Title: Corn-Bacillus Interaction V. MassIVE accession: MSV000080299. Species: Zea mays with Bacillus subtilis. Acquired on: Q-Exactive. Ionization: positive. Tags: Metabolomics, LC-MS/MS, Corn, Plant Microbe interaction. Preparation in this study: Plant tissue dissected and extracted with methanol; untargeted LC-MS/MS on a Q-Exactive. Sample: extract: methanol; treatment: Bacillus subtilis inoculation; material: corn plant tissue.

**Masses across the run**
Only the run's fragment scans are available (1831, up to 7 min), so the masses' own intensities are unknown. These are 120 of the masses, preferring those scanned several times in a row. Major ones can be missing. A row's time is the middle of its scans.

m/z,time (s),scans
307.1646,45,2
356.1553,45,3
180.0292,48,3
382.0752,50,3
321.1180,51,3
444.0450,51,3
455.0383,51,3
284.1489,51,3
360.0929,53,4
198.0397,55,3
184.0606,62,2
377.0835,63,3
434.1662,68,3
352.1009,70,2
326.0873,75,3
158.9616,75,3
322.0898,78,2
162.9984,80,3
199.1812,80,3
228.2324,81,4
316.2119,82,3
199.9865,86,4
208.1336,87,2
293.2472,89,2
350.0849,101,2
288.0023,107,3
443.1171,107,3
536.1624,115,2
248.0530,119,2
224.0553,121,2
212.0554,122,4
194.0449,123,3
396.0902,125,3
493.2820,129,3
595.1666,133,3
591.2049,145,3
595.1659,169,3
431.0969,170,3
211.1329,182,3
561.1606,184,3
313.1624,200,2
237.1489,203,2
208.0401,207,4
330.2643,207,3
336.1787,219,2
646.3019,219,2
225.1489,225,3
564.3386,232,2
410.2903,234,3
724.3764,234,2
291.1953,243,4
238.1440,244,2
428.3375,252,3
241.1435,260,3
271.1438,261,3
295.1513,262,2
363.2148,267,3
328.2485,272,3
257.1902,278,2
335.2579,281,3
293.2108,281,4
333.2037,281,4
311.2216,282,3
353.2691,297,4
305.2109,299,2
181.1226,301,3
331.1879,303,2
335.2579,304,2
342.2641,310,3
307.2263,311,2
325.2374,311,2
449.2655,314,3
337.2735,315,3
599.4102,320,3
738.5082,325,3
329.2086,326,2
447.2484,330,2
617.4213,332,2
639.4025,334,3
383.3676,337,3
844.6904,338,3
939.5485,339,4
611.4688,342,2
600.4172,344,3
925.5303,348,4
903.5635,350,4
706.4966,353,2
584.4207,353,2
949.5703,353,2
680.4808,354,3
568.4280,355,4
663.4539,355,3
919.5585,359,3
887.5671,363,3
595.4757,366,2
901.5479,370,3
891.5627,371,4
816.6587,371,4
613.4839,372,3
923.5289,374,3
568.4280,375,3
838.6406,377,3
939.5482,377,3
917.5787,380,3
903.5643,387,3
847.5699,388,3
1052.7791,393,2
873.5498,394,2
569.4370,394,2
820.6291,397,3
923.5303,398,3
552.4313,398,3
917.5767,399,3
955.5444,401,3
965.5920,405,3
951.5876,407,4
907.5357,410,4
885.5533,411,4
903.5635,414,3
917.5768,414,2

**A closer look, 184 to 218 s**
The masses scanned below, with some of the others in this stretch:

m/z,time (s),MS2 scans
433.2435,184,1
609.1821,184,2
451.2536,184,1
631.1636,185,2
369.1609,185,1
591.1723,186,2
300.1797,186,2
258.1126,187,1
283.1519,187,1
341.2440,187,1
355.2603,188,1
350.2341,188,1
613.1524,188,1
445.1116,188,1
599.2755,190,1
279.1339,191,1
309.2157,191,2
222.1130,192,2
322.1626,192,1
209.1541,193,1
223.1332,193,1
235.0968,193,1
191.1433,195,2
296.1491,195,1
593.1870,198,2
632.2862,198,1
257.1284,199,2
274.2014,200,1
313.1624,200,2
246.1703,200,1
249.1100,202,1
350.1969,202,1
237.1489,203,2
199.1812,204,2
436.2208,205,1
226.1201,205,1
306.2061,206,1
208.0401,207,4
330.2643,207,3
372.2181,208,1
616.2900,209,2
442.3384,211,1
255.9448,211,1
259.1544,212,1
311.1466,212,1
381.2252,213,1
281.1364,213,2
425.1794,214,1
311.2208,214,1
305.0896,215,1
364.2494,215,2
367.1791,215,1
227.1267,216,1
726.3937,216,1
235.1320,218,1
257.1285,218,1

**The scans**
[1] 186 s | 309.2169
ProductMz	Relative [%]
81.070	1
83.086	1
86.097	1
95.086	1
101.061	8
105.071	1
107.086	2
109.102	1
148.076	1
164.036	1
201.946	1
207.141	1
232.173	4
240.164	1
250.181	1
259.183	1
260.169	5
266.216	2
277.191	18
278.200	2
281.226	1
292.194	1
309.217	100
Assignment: Best ion formula, uncertain: C17H29N2O3+. A better scan would help confirm this. Confidence 0.71.
Peaks:
- 81.070 C6H9+
- 83.086 C6H11+
- 86.097 C5H12N+
- 95.086 C7H11+
- 101.061 C5H9O2+
- 105.071 C8H9+
- 107.086 C8H11+
- 148.076 C9H10NO+
- 250.181 C15H24NO2+ (loss of C2H5NO)
- 277.191 C16H25N2O2+ (loss of CH4O)
- 278.200 C16H26N2O2+•
- 309.217 C17H29N2O3+ (precursor)

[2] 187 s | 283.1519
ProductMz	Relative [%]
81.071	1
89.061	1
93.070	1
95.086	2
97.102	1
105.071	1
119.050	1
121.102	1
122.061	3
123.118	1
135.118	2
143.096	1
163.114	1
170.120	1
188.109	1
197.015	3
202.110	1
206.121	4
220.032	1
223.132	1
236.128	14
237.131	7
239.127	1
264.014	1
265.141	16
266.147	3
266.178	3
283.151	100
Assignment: Best ion formula, uncertain: C13H24NaO5+. A better scan would help confirm this.

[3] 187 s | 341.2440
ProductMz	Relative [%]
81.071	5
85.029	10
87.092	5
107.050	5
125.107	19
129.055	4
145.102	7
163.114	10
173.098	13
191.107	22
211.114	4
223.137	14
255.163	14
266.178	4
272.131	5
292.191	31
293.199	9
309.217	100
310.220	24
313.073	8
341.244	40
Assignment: Best ion formula, uncertain: C18H33N2O4+. The call may need more than this one scan. Confidence 0.73.
Peaks:
- 81.071 C6H9+
- 85.029 C4H5O2+
- 87.092 C4H11N2+
- 107.050 C7H7O+
- 125.107 C7H13N2+
- 129.055 C6H9O3+
- 145.102 C11H13+
- 255.163 C17H21NO+•
- 292.191 C17H26NO3+
- 309.217 C17H29N2O3+ (loss of CH4O)
- 341.244 C18H33N2O4+ (precursor)

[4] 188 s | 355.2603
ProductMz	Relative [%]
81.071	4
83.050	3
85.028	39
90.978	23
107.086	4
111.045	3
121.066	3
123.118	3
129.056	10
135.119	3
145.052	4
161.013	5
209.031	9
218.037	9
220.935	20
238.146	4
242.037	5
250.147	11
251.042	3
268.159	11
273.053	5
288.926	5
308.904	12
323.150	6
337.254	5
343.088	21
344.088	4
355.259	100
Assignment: By mass alone: 121.066 C8H9O+, 85.028 C4H5O2+, 81.071 C6H9+.

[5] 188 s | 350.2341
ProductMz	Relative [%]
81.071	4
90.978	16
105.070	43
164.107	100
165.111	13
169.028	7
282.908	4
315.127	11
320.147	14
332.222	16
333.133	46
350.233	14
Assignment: By mass alone: 164.107 C10H14NO+, 105.070 C8H9+.

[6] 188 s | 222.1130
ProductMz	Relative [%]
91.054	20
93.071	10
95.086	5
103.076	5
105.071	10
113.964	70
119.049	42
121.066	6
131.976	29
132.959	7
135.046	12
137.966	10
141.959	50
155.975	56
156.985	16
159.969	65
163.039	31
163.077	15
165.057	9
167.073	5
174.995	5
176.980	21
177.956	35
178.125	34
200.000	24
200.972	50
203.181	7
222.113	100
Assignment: The ion is C12H16NO3+. A better scan would help confirm this. Some main peaks are unassigned, so the spectrum may be mixed.

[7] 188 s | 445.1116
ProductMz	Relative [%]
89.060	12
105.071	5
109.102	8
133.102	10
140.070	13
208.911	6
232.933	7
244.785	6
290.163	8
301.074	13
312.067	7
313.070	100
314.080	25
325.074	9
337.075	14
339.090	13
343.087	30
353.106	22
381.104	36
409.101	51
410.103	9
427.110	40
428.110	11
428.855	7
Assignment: Best ion formula, uncertain: C22H21O10+. Possibly formed in the source. Some main peaks are unassigned, so the spectrum may be mixed.

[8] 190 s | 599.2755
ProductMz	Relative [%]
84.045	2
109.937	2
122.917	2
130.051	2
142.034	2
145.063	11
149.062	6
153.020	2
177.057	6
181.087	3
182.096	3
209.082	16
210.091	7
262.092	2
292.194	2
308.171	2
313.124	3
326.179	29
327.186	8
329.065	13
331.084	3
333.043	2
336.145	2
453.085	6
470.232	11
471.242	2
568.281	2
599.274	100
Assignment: Mass differences fit C5H7NO3 to 470.232. By mass alone: 84.045 C4H6NO+.

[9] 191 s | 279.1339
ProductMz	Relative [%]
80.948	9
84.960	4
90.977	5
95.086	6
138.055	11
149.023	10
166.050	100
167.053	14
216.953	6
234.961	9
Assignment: Best ion formula, uncertain: C14H19N2O4+. The call may need more than this one scan. Confidence 0.73.
Peaks:
- 95.086 C7H11+
- 138.055 C7H8NO2+
- 149.023 C8H5O3+
- 166.050 C8H8NO3+

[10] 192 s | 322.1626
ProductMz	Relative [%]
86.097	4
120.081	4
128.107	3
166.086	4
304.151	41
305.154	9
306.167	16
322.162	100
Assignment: Best ion formula, uncertain: C15H25NNaO5+. Confidence 0.51.
Peaks:
- 86.097 C5H12N+
- 120.081 C8H10N+
- 128.107 C7H14NO+
- 166.086 C9H12NO2+
- 304.151 C15H23NNaO4+ (loss of H2O)
- 322.162 C15H25NNaO5+ (precursor)

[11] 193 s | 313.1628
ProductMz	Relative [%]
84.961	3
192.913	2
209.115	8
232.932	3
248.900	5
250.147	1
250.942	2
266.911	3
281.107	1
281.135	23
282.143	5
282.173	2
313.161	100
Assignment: Likely formula C14H26O6 ([M+Na]+, ion C14H26NaO6+). Confidence 0.82.
Peaks:
- 209.115 C10H18NaO3+
- 281.135 C13H22NaO5+ (loss of CH4O)
- 313.161 C14H26NaO6+ (precursor)

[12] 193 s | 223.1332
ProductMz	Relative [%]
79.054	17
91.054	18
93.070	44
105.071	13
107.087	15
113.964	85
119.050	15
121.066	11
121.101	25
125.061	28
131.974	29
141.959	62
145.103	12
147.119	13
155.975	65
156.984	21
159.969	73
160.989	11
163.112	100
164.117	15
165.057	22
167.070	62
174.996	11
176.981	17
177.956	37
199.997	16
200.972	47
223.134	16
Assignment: The ion is C13H19O3+. A better scan would help confirm this. Some main peaks are unassigned, so the spectrum may be mixed.

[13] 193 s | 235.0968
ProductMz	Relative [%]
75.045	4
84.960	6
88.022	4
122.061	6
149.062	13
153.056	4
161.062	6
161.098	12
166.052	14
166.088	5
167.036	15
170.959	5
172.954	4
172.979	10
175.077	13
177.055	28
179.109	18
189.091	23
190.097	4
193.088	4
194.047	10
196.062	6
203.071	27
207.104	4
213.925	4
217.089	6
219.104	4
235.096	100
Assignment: The ion is C13H15O4+.

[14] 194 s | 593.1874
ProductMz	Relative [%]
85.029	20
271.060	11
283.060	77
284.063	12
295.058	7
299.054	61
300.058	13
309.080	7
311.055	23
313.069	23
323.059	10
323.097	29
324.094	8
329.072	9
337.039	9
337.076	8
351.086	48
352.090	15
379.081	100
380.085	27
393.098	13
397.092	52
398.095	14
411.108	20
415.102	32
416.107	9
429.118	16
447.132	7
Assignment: Likely formula C28H32O14 ([M+H]+, ion C28H33O14+). Confidence 0.99.
Peaks:
- 85.029 C4H5O2+
- 271.060 C15H11O5+
- 283.060 C16H11O5+
- 299.054 C16H11O6+
- 311.055 C17H11O6+
- 323.097 C12H19O10+
- 329.072 C10H17O12+
- 337.039 C11H13O12+
- 337.076 C12H17O11+
- 351.086 C20H15O6+
- 397.092 C21H17O8+
- 411.108 C22H19O8+
- 415.102 C21H19O9+
- 429.118 C22H21O9+

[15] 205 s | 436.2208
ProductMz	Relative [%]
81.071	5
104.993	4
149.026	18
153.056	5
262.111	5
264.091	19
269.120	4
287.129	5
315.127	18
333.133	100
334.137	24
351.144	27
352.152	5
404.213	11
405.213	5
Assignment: Best ion formula, uncertain: C23H31N3NaO4+. This ion alone may not settle the call. Confidence 0.90.
Peaks:
- 81.071 C6H9+
- 287.129 C17H19O4+
- 333.133 C19H20NNaO3+•
- 351.144 C19H22NNaO4+•
- 352.152 C19H23NNaO4+ (loss of C4H8N2)

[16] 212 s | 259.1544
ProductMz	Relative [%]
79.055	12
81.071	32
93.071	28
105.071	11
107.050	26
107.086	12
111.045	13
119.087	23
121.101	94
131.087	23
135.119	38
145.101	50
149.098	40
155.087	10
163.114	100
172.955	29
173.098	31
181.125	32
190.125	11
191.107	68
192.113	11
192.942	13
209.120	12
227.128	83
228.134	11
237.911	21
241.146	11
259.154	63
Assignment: Best ion formula, uncertain: C13H23O5+. This ion alone may not settle the call. Confidence 0.89.
Peaks:
- 79.055 C6H7+
- 81.071 C6H9+
- 93.071 C7H9+
- 105.071 C8H9+
- 107.050 C7H7O+
- 107.086 C8H11+
- 111.045 C6H7O2+
- 121.101 C9H13+
- 145.101 C11H13+
- 191.107 C12H15O2+
- 227.128 C12H19O4+ (loss of CH4O)
- 259.154 C13H23O5+ (precursor)

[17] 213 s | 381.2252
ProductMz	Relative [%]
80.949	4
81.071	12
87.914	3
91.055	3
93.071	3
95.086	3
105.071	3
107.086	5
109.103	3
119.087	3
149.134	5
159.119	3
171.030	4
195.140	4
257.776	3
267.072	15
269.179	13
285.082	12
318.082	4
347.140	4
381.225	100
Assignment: Best ion formula, uncertain: C19H34NaO6+. This ion alone may not settle the call.

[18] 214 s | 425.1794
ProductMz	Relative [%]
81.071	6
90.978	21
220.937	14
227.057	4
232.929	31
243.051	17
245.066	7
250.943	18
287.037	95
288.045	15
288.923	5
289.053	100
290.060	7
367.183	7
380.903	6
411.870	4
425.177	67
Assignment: Likely formula C19H30O9 ([M+Na]+, ion C19H30NaO9+). A better scan would help confirm this. Confidence 0.89.
Ranked candidates for C19H30O9 [M+Na]+:
- C=CC(C)(CCC=C(C)C)OC1OC(COC(=O)CC(=O)O)C(O)C(O)C1O, p=0.40
- CC(C)=CCCC(C)=CCOC1OC(COC(=O)CC(=O)O)C(O)C(O)C1O, p=0.14
- not listed, p=0.46
Peaks:
- 81.071 C6H9+
- 243.051 C10H11O7+
- 245.066 C10H13O7+
- 287.037 C9H12NaO9+
- 289.053 C9H14NaO9+
- 425.177 C19H30NaO9+ (precursor)

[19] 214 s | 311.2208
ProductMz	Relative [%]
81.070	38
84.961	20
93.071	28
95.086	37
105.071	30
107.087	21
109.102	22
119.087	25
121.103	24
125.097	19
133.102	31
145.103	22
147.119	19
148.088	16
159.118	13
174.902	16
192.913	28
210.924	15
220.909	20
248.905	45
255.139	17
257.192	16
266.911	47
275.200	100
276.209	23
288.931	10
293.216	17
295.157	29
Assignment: The ion is C18H31O4+. A better scan would help confirm this.

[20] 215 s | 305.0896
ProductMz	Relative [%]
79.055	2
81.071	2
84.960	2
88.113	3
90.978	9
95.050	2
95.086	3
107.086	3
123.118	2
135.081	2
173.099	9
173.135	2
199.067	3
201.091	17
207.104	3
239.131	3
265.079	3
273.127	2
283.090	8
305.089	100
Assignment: Best ion formula, uncertain: C16H14N2NaO3+. A better scan would help confirm this.

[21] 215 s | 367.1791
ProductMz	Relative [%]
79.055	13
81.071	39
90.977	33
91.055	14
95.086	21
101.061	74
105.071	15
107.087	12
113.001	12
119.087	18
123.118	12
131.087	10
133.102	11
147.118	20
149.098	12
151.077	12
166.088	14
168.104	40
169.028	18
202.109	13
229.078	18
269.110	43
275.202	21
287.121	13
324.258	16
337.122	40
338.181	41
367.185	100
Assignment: By mass alone: 95.086 C7H11+, 91.055 C7H7+, 79.055 C6H7+.

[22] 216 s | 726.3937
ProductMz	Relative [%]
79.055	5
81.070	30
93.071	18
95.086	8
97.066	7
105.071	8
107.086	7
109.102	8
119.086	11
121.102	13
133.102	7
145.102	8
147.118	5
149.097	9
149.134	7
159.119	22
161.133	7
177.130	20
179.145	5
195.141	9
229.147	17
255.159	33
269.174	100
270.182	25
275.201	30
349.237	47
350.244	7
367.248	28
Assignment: Best ion formula, uncertain: C33H60NO16+. Confidence 0.59.
Peaks:
- 79.055 C6H7+
- 81.070 C6H9+
- 93.071 C7H9+
- 95.086 C7H11+
- 97.066 C6H9O+
- 107.086 C8H11+
- 119.086 C9H11+
- 121.102 C9H13+
- 161.133 C12H17+
- 229.147 C15H19NO+•
- 255.159 C14H23O4+
- 269.174 C15H25O4+
- 275.201 C18H27O2+
- 349.237 C21H33O4+
- 367.248 C21H35O5+

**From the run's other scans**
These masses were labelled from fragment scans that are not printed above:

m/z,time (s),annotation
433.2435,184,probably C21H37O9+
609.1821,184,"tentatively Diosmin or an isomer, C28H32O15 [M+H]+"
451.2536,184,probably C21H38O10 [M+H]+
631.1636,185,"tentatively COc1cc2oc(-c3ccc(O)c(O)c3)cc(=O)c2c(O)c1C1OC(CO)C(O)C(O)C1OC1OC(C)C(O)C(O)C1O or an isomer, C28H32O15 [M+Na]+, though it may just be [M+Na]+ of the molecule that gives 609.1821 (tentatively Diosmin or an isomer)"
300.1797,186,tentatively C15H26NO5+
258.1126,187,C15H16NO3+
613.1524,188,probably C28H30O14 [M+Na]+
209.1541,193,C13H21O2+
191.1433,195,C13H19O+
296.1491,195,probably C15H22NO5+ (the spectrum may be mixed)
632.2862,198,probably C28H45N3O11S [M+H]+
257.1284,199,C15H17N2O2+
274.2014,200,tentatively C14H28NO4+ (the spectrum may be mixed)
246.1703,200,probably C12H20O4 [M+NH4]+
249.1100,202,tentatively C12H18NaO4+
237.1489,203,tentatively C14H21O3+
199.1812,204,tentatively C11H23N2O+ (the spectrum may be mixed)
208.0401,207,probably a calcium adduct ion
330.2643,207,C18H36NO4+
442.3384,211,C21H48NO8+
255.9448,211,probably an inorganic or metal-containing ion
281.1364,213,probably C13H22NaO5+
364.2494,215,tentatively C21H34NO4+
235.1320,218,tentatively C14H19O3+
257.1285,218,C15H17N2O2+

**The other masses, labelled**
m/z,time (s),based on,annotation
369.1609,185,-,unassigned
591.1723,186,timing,probably [M+H-H2O]+ of the molecule that gives 609.1821 (tentatively Diosmin or an isomer)
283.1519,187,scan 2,tentatively C13H24NaO5+
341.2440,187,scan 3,tentatively C18H33N2O4+
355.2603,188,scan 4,unassigned
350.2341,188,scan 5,unassigned
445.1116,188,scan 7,tentatively C22H21O10+ (the spectrum may be mixed)
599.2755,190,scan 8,unassigned
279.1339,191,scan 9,tentatively C14H19N2O4+
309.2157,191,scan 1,tentatively C17H29N2O3+
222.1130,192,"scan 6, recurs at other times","probably C12H16NO3+ (the spectrum may be mixed) (perhaps background, or a peak's tail)"
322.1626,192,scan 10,tentatively C15H25NNaO5+
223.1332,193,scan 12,probably C13H19O3+ (the spectrum may be mixed)
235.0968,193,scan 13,probably C13H15O4+
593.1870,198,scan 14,probably C28H32O14 [M+H]+
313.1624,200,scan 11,probably C14H26O6 [M+Na]+
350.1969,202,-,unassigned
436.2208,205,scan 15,tentatively C23H31N3NaO4+
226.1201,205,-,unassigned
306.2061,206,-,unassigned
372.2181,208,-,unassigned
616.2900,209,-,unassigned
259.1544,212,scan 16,tentatively C13H23O5+
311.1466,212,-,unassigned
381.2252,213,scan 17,tentatively C19H34NaO6+
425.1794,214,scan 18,probably C19H30O9 [M+Na]+
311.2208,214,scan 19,probably C18H31O4+
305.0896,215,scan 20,tentatively C16H14N2NaO3+
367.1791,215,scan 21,unassigned
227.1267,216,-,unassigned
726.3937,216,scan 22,tentatively C33H60NO16+

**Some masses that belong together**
- At 184 s, 2 masses probably come from one molecule, tentatively Diosmin or an isomer (C28H32O15): 609.1821 [M+H]+ and 591.1723 [M+H-H2O]+.